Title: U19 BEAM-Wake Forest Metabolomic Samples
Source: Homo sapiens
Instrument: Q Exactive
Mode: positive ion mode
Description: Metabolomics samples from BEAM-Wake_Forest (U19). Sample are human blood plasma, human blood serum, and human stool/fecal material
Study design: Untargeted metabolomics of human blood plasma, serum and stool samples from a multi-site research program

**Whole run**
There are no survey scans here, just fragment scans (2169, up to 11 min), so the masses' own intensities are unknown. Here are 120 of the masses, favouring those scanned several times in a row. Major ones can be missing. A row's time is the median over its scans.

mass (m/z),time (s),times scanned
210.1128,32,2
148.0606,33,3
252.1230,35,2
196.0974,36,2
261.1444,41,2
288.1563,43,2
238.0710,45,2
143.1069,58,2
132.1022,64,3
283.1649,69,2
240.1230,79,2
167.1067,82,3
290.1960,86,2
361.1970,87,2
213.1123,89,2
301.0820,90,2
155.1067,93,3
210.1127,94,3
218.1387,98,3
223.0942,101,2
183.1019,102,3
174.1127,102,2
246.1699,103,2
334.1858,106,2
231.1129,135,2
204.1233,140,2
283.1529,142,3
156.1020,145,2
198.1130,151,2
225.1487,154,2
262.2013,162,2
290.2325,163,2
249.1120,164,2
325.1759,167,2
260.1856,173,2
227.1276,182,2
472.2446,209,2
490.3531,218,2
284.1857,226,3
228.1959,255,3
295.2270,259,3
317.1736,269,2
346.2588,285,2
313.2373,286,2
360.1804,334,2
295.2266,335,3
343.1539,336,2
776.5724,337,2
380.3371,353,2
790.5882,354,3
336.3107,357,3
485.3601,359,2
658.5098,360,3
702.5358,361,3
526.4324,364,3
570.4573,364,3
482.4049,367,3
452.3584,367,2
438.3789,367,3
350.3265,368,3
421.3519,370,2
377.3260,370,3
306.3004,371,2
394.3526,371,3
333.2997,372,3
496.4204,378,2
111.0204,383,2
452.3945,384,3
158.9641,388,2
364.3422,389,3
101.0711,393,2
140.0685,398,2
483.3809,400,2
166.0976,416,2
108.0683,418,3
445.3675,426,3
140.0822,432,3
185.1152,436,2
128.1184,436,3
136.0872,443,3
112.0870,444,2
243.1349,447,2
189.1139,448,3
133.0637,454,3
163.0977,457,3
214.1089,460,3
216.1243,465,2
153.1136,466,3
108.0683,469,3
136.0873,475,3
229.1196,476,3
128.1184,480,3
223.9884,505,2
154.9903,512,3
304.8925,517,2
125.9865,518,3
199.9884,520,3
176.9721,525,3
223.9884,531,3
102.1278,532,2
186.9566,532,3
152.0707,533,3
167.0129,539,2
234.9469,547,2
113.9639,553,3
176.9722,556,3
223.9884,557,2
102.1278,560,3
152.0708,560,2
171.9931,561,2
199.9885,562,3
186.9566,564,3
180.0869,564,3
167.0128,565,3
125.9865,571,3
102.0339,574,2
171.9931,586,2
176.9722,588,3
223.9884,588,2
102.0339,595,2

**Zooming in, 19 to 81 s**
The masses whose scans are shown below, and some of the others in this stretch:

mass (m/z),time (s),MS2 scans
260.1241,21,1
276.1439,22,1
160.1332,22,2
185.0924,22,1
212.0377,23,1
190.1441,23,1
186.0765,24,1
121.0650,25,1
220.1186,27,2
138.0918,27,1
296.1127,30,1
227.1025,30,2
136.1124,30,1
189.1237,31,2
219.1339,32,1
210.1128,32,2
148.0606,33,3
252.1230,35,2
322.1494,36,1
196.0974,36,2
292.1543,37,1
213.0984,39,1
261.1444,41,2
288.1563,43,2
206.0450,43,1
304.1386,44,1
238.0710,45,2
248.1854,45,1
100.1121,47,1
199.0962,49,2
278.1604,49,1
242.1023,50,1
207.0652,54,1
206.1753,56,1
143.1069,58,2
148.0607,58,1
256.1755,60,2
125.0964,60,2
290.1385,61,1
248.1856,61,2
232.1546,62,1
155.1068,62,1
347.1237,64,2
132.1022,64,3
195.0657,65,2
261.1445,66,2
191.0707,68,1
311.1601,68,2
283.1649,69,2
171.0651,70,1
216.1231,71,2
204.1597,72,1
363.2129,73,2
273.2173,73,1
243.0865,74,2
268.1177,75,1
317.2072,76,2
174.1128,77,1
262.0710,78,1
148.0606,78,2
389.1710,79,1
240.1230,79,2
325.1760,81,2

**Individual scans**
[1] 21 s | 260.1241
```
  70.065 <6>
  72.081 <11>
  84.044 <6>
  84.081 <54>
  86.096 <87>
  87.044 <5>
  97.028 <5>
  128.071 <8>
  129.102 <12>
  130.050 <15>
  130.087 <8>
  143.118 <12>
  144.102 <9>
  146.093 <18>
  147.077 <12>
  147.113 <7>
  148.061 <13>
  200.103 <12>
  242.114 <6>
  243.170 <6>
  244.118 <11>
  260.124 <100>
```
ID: Ion C10H18N3O5+, likely [M+H]+ of C10H17N3O5; structure open.
Annotated peaks: 260.124 = C10H18N3O5+ (precursor); 242.114 = C10H16N3O4+ loss of H2O; 200.103 = C8H14N3O3+ loss of C2H4O2; 148.061 = C5H10NO4+; 147.113 = C6H15N2O2+; 147.077 = C5H11N2O3+; 146.093 = C5H12N3O2+; 144.102 = C7H14NO2+; 143.118 = C7H15N2O+; 130.087 = C6H12NO2+; 130.050 = C5H8NO3+; 129.102 = C6H13N2O+; 128.071 = C6H10NO2+; 97.028 = C5H5O2+; 87.044 = C4H7O2+; 86.096 = C5H12N+; 84.081 = C5H10N+; 84.044 = C4H6NO+; 72.081 = C4H10N+; 70.065 = C4H8N+

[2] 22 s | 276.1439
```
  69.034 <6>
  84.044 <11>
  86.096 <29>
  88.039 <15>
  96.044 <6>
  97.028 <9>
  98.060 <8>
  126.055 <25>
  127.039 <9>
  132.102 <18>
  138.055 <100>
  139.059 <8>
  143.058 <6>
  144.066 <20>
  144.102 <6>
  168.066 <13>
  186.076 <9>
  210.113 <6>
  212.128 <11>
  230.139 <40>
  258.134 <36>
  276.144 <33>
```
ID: Composition C12H22NO6+; not identified further.
Chance of each structure for C12H23NO7 [M+H-H2O]+: CC(C)CC(NC(C=O)C(O)C(O)C(O)CO)C(=O)O, p=25%; CC(C)CC(NCC(=O)C(O)C(O)C(O)CO)C(=O)O, p=6%; something else, p=69%
Annotated peaks: 276.144 = C12H22NO6+ (precursor); 258.134 = C12H20NO5+ loss of H2O; 230.139 = C11H20NO4+ loss of CH2O2; 212.128 = C11H18NO3+ loss of CH2O2 + H2O; 210.113 = C11H16NO3+; 186.076 = C8H12NO4+ loss of C4H10O2; 144.102 = C7H14NO2+; 144.066 = C6H10NO3+; 138.055 = C7H8NO2+; 132.102 = C6H14NO2+; 127.039 = C6H7O3+; 126.055 = C6H8NO2+; 98.060 = C5H8NO+; 97.028 = C5H5O2+; 96.044 = C5H6NO+; 88.039 = C3H6NO2+; 86.096 = C5H12N+; 84.044 = C4H6NO+; 69.034 = C4H5O+

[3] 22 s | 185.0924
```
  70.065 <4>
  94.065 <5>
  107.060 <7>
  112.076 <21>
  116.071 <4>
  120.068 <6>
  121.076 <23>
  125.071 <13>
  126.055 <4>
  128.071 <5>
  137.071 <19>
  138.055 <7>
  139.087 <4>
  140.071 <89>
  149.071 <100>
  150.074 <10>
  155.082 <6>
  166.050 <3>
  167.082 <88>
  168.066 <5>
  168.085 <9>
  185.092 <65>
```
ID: Ion C8H13N2O3+, likely [M+H]+ of C8H12N2O3; structure open.
Annotated peaks: 185.092 = C8H13N2O3+ (precursor); 168.066 = C8H10NO3+ loss of NH3; 167.082 = C8H11N2O2+ loss of H2O; 155.082 = C7H11N2O2+ loss of CH2O; 149.071 = C8H9N2O+ loss of 2 H2O; 140.071 = C7H10NO2+ loss of CH3NO; 138.055 = C7H8NO2+ loss of CH5NO; 137.071 = C7H9N2O+ loss of CH4O2; 128.071 = C6H10NO2+ loss of C2H3NO; 125.071 = C6H9N2O+ loss of C2H4O2; 121.076 = C7H9N2+ loss of CH2O2 + H2O; 116.071 = C5H10NO2+ loss of C3H3NO; 112.076 = C6H10NO+ loss of C2H3NO2; 107.060 = C6H7N2+ loss of C2H6O3; 94.065 = C6H8N+ loss of C2H5NO3

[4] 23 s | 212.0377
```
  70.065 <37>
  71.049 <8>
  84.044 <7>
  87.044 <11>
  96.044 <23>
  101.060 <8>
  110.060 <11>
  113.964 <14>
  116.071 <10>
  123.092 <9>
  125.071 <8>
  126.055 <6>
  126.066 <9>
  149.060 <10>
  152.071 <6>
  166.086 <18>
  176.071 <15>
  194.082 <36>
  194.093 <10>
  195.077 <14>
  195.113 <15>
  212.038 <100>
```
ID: Small ions: 152.071 C8H10NO2+, 126.055 C6H8NO2+, 110.060 C6H8NO+, 96.044 C5H6NO+, 87.044 C4H7O2+, 84.044 C4H6NO+, 71.049 C4H7O+, 70.065 C4H8N+.

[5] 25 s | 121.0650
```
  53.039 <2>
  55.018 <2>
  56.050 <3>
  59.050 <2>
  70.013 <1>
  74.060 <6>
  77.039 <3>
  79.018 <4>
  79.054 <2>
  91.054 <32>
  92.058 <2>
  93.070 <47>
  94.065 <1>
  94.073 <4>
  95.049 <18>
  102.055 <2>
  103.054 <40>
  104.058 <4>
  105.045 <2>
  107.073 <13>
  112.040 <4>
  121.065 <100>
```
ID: Composition C8H9O+; not identified further.
Annotated peaks: 121.065 = C8H9O+ (precursor); 103.054 = C8H7+ loss of H2O; 95.049 = C6H7O+ loss of C2H2; 93.070 = C7H9+ loss of CO; 91.054 = C7H7+ loss of CH2O; 79.018 = C5H3O+ loss of C3H6; 77.039 = C6H5+ loss of C2H4O; 53.039 = C4H5+ loss of C4H4O

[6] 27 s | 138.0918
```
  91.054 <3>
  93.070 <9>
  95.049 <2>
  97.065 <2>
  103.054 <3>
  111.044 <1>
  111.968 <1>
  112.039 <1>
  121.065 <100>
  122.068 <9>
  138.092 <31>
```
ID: Composition C8H12NO+; not identified further.
Annotated peaks: 138.092 = C8H12NO+ (precursor); 121.065 = C8H9O+ loss of NH3; 93.070 = C7H9+ loss of CH3NO

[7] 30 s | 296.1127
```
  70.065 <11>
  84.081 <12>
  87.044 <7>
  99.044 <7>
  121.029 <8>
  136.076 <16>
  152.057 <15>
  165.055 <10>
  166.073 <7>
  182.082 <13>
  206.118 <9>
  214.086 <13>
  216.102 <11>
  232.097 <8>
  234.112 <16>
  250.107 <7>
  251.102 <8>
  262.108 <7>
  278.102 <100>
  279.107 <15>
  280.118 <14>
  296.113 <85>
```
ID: Ion C14H18NO6+, likely [M+H]+ of C14H17NO6; structure open.
Chance of each structure for C14H17NO6 [M+H]+: O=C(O)CCCC(=O)NC(Cc1ccc(O)cc1)C(=O)O (in silico), p=13%; 2-[[(1R)-1-carboxy-2-phenylethyl]amino]pentanedioic acid, O=C(O)CCC(NC(Cc1ccccc1)C(=O)O)C(=O)O, p=5%; something else, p=82%
Annotated peaks: 296.113 = C14H18NO6+ (precursor); 278.102 = C14H16NO5+ loss of H2O; 250.107 = C13H16NO4+ loss of CH2O2; 234.112 = C13H16NO3+ loss of CH2O3; 232.097 = C13H14NO3+ loss of CH2O2 + H2O; 216.102 = C13H14NO2+ loss of CH4O4; 214.086 = C13H12NO2+; 206.118 = C12H16NO2+ loss of C2H2O4; 182.082 = C9H12NO3+; 165.055 = C9H9O3+; 136.076 = C8H10NO+; 121.029 = C7H5O2+; 99.044 = C5H7O2+; 87.044 = C4H7O2+; 84.081 = C5H10N+; 70.065 = C4H8N+

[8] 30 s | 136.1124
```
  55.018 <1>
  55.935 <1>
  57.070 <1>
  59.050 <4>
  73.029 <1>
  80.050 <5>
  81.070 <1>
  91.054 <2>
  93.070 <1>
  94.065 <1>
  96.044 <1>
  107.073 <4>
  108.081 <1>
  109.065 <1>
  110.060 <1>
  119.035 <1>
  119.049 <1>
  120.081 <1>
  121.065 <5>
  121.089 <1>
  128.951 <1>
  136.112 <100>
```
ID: Composition C9H14N+; not identified further.
Annotated peaks: 136.112 = C9H14N+ (precursor); 121.089 = C8H11N+•; 120.081 = C8H10N+ loss of CH4; 108.081 = C7H10N+ loss of C2H4; 107.073 = C7H9N+•; 94.065 = C6H8N+ loss of C3H6; 93.070 = C7H9+ loss of C2H5N; 91.054 = C7H7+ loss of C2H7N; 81.070 = C6H9+ loss of C3H5N; 80.050 = C5H6N+ loss of C4H8; 57.070 = C4H9+ loss of C5H5N

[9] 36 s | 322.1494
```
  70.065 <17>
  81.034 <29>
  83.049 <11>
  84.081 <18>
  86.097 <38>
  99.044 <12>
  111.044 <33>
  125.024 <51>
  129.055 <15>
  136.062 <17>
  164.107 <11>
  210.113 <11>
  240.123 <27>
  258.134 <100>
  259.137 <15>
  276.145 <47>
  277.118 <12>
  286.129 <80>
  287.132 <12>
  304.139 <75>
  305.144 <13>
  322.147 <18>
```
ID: Ion C13H24NO8+, likely [M+H]+ of C13H23NO8; structure open.
Annotated peaks: 322.147 = C13H24NO8+ (precursor); 304.139 = C13H22NO7+ loss of H2O; 286.129 = C13H20NO6+ loss of 2 H2O; 276.145 = C12H22NO6+ loss of CH2O2; 258.134 = C12H20NO5+ loss of CH2O2 + H2O; 240.123 = C12H18NO4+; 210.113 = C11H16NO3+; 164.107 = C10H14NO+; 129.055 = C6H9O3+; 125.024 = C6H5O3+; 111.044 = C6H7O2+; 99.044 = C5H7O2+; 86.097 = C5H12N+; 84.081 = C5H10N+; 83.049 = C5H7O+; 81.034 = C5H5O+; 70.065 = C4H8N+

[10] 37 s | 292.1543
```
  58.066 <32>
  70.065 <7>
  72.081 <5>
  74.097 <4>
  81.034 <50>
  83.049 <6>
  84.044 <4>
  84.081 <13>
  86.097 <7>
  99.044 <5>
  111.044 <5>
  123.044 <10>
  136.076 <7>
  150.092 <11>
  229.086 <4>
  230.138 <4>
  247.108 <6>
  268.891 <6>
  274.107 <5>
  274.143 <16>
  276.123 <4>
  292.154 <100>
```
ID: Tentative composition C16H22NO4+.
Annotated peaks: 292.154 = C16H22NO4+ (precursor); 276.123 = C15H18NO4+ loss of CH4; 274.143 = C16H20NO3+ loss of H2O; 229.086 = C14H13O3+; 150.092 = C9H12NO+; 136.076 = C8H10NO+; 123.044 = C7H7O2+; 111.044 = C6H7O2+; 99.044 = C5H7O2+; 86.097 = C5H12N+; 84.081 = C5H10N+; 84.044 = C4H6NO+; 83.049 = C5H7O+; 81.034 = C5H5O+; 74.097 = C4H12N+; 72.081 = C4H10N+; 70.065 = C4H8N+; 58.066 = C3H8N+

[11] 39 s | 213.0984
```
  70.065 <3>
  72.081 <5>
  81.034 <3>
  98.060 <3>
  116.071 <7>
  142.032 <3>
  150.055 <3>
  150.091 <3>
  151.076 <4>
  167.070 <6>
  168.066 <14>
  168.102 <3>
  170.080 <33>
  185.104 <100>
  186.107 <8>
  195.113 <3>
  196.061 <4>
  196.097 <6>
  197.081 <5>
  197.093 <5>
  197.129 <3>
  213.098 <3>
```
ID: Ion C8H13N4O3+, likely [M+H]+ of C8H12N4O3; structure open.
Chance of each structure for C8H12N4O3 [M+H]+: CN(C=O)c1c(N)n(C)c(=O)n(C)c1=O, p=48%; something else, p=52%
Annotated peaks: 213.098 = C8H13N4O3+ (precursor); 185.104 = C7H13N4O2+ loss of CO; 170.080 = C6H10N4O2+•; 116.071 = C5H10NO2+ loss of C3H3N3O; 72.081 = C4H10N+

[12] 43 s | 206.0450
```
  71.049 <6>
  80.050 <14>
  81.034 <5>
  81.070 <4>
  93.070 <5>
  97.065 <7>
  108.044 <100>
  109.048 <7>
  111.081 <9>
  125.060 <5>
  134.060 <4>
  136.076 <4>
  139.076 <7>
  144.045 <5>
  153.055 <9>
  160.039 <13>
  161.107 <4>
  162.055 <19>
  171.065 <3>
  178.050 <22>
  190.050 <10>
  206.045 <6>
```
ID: Tentative composition C10H8NO4+.
Chance of each structure for C10H7NO4 [M+H]+: N#CCC12C=CC(O1)C1C(=O)OC(=O)C12, p=5%; 7-amino-1,6-benzodioxocine-2,5-dione, Nc1cccc2c1OC(=O)C=CC(=O)O2, p=5%; something else, p=90%
Annotated peaks: 206.045 = C10H8NO4+ (precursor); 178.050 = C9H8NO3+ loss of CO; 162.055 = C9H8NO2+ loss of CO2; 160.039 = C9H6NO2+ loss of CH2O2; 144.045 = C9H6NO+ loss of CH2O3; 134.060 = C8H8NO+ loss of C2O3; 108.044 = C6H6NO+ loss of C4H2O3; 81.034 = C5H5O+

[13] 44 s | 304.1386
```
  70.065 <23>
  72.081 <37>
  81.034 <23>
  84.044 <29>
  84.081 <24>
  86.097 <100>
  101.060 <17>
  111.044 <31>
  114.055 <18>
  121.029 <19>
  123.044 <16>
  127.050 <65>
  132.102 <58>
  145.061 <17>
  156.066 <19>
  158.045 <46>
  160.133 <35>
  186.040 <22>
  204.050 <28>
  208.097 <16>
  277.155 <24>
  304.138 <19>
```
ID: Tentative composition C13H22NO7+.
Annotated peaks: 304.138 = C13H22NO7+ (precursor); 208.097 = C11H14NO3+; 204.050 = C7H10NO6+; 186.040 = C7H8NO5+; 160.133 = C8H18NO2+; 158.045 = C6H8NO4+; 156.066 = C7H10NO3+; 132.102 = C6H14NO2+; 123.044 = C7H7O2+; 121.029 = C7H5O2+; 114.055 = C5H8NO2+; 111.044 = C6H7O2+; 101.060 = C5H9O2+; 86.097 = C5H12N+; 84.081 = C5H10N+; 84.044 = C4H6NO+; 81.034 = C5H5O+; 72.081 = C4H10N+; 70.065 = C4H8N+

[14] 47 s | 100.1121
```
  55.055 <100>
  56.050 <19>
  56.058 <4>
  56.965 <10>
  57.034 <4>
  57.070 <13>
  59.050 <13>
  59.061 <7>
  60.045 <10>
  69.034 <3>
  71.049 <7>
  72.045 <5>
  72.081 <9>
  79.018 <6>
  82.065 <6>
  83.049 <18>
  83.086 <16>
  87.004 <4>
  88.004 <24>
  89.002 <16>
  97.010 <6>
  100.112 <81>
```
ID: Ion C6H14N+, likely [M+H]+ of C6H13N; structure open.
Annotated peaks: 100.112 = C6H14N+ (precursor); 83.086 = C6H11+ loss of NH3; 72.081 = C4H10N+ loss of C2H4; 57.070 = C4H9+ loss of C2H5N; 56.050 = C3H6N+ loss of C3H8; 55.055 = C4H7+ loss of C2H7N

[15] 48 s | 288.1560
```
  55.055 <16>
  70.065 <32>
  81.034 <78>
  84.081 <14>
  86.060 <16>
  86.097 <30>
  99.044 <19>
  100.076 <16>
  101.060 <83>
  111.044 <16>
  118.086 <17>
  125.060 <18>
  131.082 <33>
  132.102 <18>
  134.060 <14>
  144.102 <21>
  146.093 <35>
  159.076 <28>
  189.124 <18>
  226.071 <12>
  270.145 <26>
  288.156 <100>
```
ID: Tentative composition C12H22N3O5+.
Annotated peaks: 288.156 = C12H22N3O5+ (precursor); 270.145 = C12H20N3O4+ loss of H2O; 189.124 = C8H17N2O3+ loss of C4H5NO2; 159.076 = C6H11N2O3+; 146.093 = C5H12N3O2+; 144.102 = C7H14NO2+; 134.060 = C8H8NO+; 132.102 = C6H14NO2+; 131.082 = C5H11N2O2+; 125.060 = C7H9O2+; 118.086 = C5H12NO2+; 111.044 = C6H7O2+; 101.060 = C5H9O2+; 100.076 = C5H10NO+; 99.044 = C5H7O2+; 86.097 = C5H12N+; 86.060 = C4H8NO+; 84.081 = C5H10N+; 81.034 = C5H5O+; 70.065 = C4H8N+; 55.055 = C4H7+

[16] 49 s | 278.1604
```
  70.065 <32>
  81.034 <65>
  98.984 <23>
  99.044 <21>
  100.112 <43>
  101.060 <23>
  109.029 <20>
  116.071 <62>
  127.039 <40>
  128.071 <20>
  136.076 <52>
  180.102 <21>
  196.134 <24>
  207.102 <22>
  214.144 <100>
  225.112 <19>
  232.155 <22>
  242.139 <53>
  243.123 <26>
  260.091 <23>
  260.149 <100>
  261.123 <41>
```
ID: Ion C12H24NO6+, likely [M+H]+ of C12H23NO6; structure open.
Annotated peaks: 260.149 = C12H22NO5+ loss of H2O; 243.123 = C12H19O5+ loss of H2O + NH3; 242.139 = C12H20NO4+ loss of 2 H2O; 232.155 = C11H22NO4+ loss of CH2O2; 225.112 = C12H17O4+ loss of 2 H2O + NH3; 214.144 = C11H20NO3+ loss of CH2O2 + H2O; 207.102 = C12H15O3+; 196.134 = C11H18NO2+; 180.102 = C10H14NO2+; 136.076 = C8H10NO+; 128.071 = C6H10NO2+; 127.039 = C6H7O3+; 116.071 = C5H10NO2+; 109.029 = C6H5O2+; 101.060 = C5H9O2+; 100.112 = C6H14N+; 99.044 = C5H7O2+; 81.034 = C5H5O+; 70.065 = C4H8N+

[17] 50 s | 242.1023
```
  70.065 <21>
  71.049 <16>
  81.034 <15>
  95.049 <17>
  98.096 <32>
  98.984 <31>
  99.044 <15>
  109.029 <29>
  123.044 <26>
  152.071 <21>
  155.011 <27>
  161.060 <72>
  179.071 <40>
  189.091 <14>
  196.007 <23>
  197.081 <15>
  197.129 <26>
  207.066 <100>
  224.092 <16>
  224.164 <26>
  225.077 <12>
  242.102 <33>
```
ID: Composition C11H16NO5+; not identified further.
Annotated peaks: 242.102 = C11H16NO5+ (precursor); 224.092 = C11H14NO4+ loss of H2O; 207.066 = C11H11O4+ loss of H2O + NH3; 197.081 = C10H13O4+ loss of CH3NO; 179.071 = C10H11O3+ loss of CH5NO2; 161.060 = C10H9O2+; 152.071 = C8H10NO2+ loss of C3H6O3; 123.044 = C7H7O2+; 109.029 = C6H5O2+; 99.044 = C5H7O2+; 95.049 = C6H7O+; 81.034 = C5H5O+; 71.049 = C4H7O+

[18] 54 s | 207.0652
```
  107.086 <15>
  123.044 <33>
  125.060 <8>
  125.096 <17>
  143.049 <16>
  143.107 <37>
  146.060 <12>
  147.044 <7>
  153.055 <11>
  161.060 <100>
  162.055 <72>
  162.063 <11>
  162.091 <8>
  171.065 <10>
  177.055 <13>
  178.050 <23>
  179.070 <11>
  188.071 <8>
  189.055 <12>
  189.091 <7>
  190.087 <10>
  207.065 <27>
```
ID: Composition C11H11O4+; not identified further.
Annotated peaks: 207.065 = C11H11O4+ (precursor); 189.055 = C11H9O3+ loss of H2O; 179.070 = C10H11O3+ loss of CO; 177.055 = C10H9O3+ loss of CH2O; 161.060 = C10H9O2+ loss of CH2O2; 153.055 = C8H9O3+ loss of C3H2O; 147.044 = C9H7O2+ loss of C2H4O2; 143.049 = C10H7O+ loss of CH2O2 + H2O; 125.060 = C7H9O2+ loss of C4H2O2; 123.044 = C7H7O2+ loss of C4H4O2; 107.086 = C8H11+ loss of C3O4

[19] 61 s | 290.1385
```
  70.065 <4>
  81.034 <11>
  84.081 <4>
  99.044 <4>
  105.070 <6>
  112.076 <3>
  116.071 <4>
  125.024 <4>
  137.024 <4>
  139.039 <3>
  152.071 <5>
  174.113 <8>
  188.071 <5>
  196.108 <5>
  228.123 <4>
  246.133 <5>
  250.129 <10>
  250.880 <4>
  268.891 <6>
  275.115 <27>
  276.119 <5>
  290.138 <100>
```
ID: Composition C16H20NO4+; not identified further.
Chance of each structure for C16H16O4 [M+NH4]+: 2',6'-dihydroxy-4'-methoxydihydrochalcone, COc1cc(O)c(C(=O)CCc2ccccc2)c(O)c1, p=14%; something else, p=86%
Annotated peaks: 290.138 = C16H20NO4+ (precursor); 275.115 = C15H17NO4+•; 188.071 = C11H10NO2+; 174.113 = C8H16NO3+; 152.071 = C8H10NO2+; 139.039 = C7H7O3+; 137.024 = C7H5O3+; 125.024 = C6H5O3+; 116.071 = C5H10NO2+; 112.076 = C6H10NO+; 105.070 = C8H9+; 99.044 = C5H7O2+; 84.081 = C5H10N+; 81.034 = C5H5O+; 70.065 = C4H8N+

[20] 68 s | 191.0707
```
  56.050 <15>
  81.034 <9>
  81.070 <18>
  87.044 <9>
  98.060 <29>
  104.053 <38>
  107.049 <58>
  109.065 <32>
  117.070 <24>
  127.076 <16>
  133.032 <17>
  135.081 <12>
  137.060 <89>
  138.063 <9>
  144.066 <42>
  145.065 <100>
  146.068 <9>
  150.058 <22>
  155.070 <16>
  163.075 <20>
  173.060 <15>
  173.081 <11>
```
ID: Composition C11H11O3+; not identified further.
Annotated peaks: 173.060 = C11H9O2+ loss of H2O; 163.075 = C10H11O2+ loss of CO; 145.065 = C10H9O+ loss of CH2O2; 137.060 = C8H9O2+ loss of C3H2O; 135.081 = C9H11O+ loss of C2O2; 117.070 = C9H9+ loss of C2H2O3; 109.065 = C7H9O+ loss of C4H2O2; 107.049 = C7H7O+ loss of C4H4O2; 87.044 = C4H7O2+; 81.034 = C5H5O+

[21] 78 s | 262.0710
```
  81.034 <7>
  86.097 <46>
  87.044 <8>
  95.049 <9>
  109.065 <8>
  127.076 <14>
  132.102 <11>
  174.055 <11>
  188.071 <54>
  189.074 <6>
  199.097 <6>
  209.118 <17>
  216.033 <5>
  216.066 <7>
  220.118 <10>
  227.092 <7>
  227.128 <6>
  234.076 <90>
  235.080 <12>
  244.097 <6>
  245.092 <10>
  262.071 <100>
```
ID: Tentative composition C13H12NO5+.
Annotated peaks: 262.071 = C13H12NO5+ (precursor); 234.076 = C12H12NO4+ loss of CO; 216.066 = C12H10NO3+ loss of CH2O2; 188.071 = C11H10NO2+ loss of C2H2O3; 174.055 = C10H8NO2+ loss of C3H4O3; 109.065 = C7H9O+; 95.049 = C6H7O+; 87.044 = C4H7O2+; 81.034 = C5H5O+

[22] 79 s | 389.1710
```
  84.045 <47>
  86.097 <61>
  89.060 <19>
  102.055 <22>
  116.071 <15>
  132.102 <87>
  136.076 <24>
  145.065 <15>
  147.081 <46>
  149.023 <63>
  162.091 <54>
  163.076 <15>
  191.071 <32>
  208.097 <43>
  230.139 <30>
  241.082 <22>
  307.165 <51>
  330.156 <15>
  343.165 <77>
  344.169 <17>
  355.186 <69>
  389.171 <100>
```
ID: Ion C20H25N2O6+, likely [M+H]+ of C20H24N2O6; structure open.
Annotated peaks: 389.171 = C20H25N2O6+ (precursor); 343.165 = C19H23N2O4+ loss of CH2O2; 307.165 = C16H23N2O4+ loss of C4H2O2; 241.082 = C10H13N2O5+; 230.139 = C11H20NO4+; 208.097 = C11H14NO3+; 191.071 = C11H11O3+; 163.076 = C10H11O2+; 162.091 = C10H12NO+; 149.023 = C8H5O3+; 147.081 = C10H11O+; 145.065 = C10H9O+; 136.076 = C8H10NO+; 132.102 = C6H14NO2+; 116.071 = C5H10NO2+; 102.055 = C4H8NO2+; 89.060 = C4H9O2+; 86.097 = C5H12N+; 84.045 = C4H6NO+

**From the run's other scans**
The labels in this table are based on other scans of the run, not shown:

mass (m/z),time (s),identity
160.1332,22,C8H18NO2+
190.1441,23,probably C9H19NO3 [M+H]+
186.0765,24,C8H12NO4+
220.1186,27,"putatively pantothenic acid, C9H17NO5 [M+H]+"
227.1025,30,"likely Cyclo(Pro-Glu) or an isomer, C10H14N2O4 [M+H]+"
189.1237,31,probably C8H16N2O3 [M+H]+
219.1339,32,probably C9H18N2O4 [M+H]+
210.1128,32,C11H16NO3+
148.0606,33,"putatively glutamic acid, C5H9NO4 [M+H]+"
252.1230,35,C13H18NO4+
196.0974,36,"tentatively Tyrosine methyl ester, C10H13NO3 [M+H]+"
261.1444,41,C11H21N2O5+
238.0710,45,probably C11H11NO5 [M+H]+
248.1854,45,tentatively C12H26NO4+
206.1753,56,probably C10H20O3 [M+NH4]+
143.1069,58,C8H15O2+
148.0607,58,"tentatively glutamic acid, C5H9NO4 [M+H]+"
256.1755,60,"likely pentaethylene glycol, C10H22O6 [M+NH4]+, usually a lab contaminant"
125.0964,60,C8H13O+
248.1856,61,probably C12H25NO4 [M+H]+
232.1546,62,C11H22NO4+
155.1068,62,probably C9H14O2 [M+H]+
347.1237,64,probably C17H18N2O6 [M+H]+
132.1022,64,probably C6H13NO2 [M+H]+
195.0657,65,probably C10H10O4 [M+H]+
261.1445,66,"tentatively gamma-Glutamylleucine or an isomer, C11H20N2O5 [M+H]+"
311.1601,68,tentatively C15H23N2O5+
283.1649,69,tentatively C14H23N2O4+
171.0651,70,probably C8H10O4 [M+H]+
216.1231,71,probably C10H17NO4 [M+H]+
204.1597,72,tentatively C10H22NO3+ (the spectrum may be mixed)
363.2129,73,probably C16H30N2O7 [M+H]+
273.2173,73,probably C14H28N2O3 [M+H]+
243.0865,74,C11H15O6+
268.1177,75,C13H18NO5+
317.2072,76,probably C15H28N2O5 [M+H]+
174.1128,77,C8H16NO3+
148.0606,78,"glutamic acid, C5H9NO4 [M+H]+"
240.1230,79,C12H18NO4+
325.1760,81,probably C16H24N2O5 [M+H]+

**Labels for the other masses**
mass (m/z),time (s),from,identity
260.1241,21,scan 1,probably C10H17N3O5 [M+H]+
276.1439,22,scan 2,C12H22NO6+
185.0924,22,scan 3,probably C8H12N2O3 [M+H]+
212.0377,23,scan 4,unknown
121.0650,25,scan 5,C8H9O+
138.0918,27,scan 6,C8H12NO+
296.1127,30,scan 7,probably C14H17NO6 [M+H]+
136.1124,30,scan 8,C9H14N+
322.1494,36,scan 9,probably C13H23NO8 [M+H]+
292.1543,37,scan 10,tentatively C16H22NO4+
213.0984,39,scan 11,probably C8H12N4O3 [M+H]+
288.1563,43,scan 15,tentatively C12H22N3O5+
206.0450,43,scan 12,tentatively C10H8NO4+
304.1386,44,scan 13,tentatively C13H22NO7+
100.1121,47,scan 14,probably C6H13N [M+H]+
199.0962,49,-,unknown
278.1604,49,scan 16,probably C12H23NO6 [M+H]+
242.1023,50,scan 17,C11H16NO5+
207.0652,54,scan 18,C11H11O4+
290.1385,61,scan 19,C16H20NO4+
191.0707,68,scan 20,C11H11O3+
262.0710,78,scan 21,tentatively C13H12NO5+
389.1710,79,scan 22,probably C20H24N2O6 [M+H]+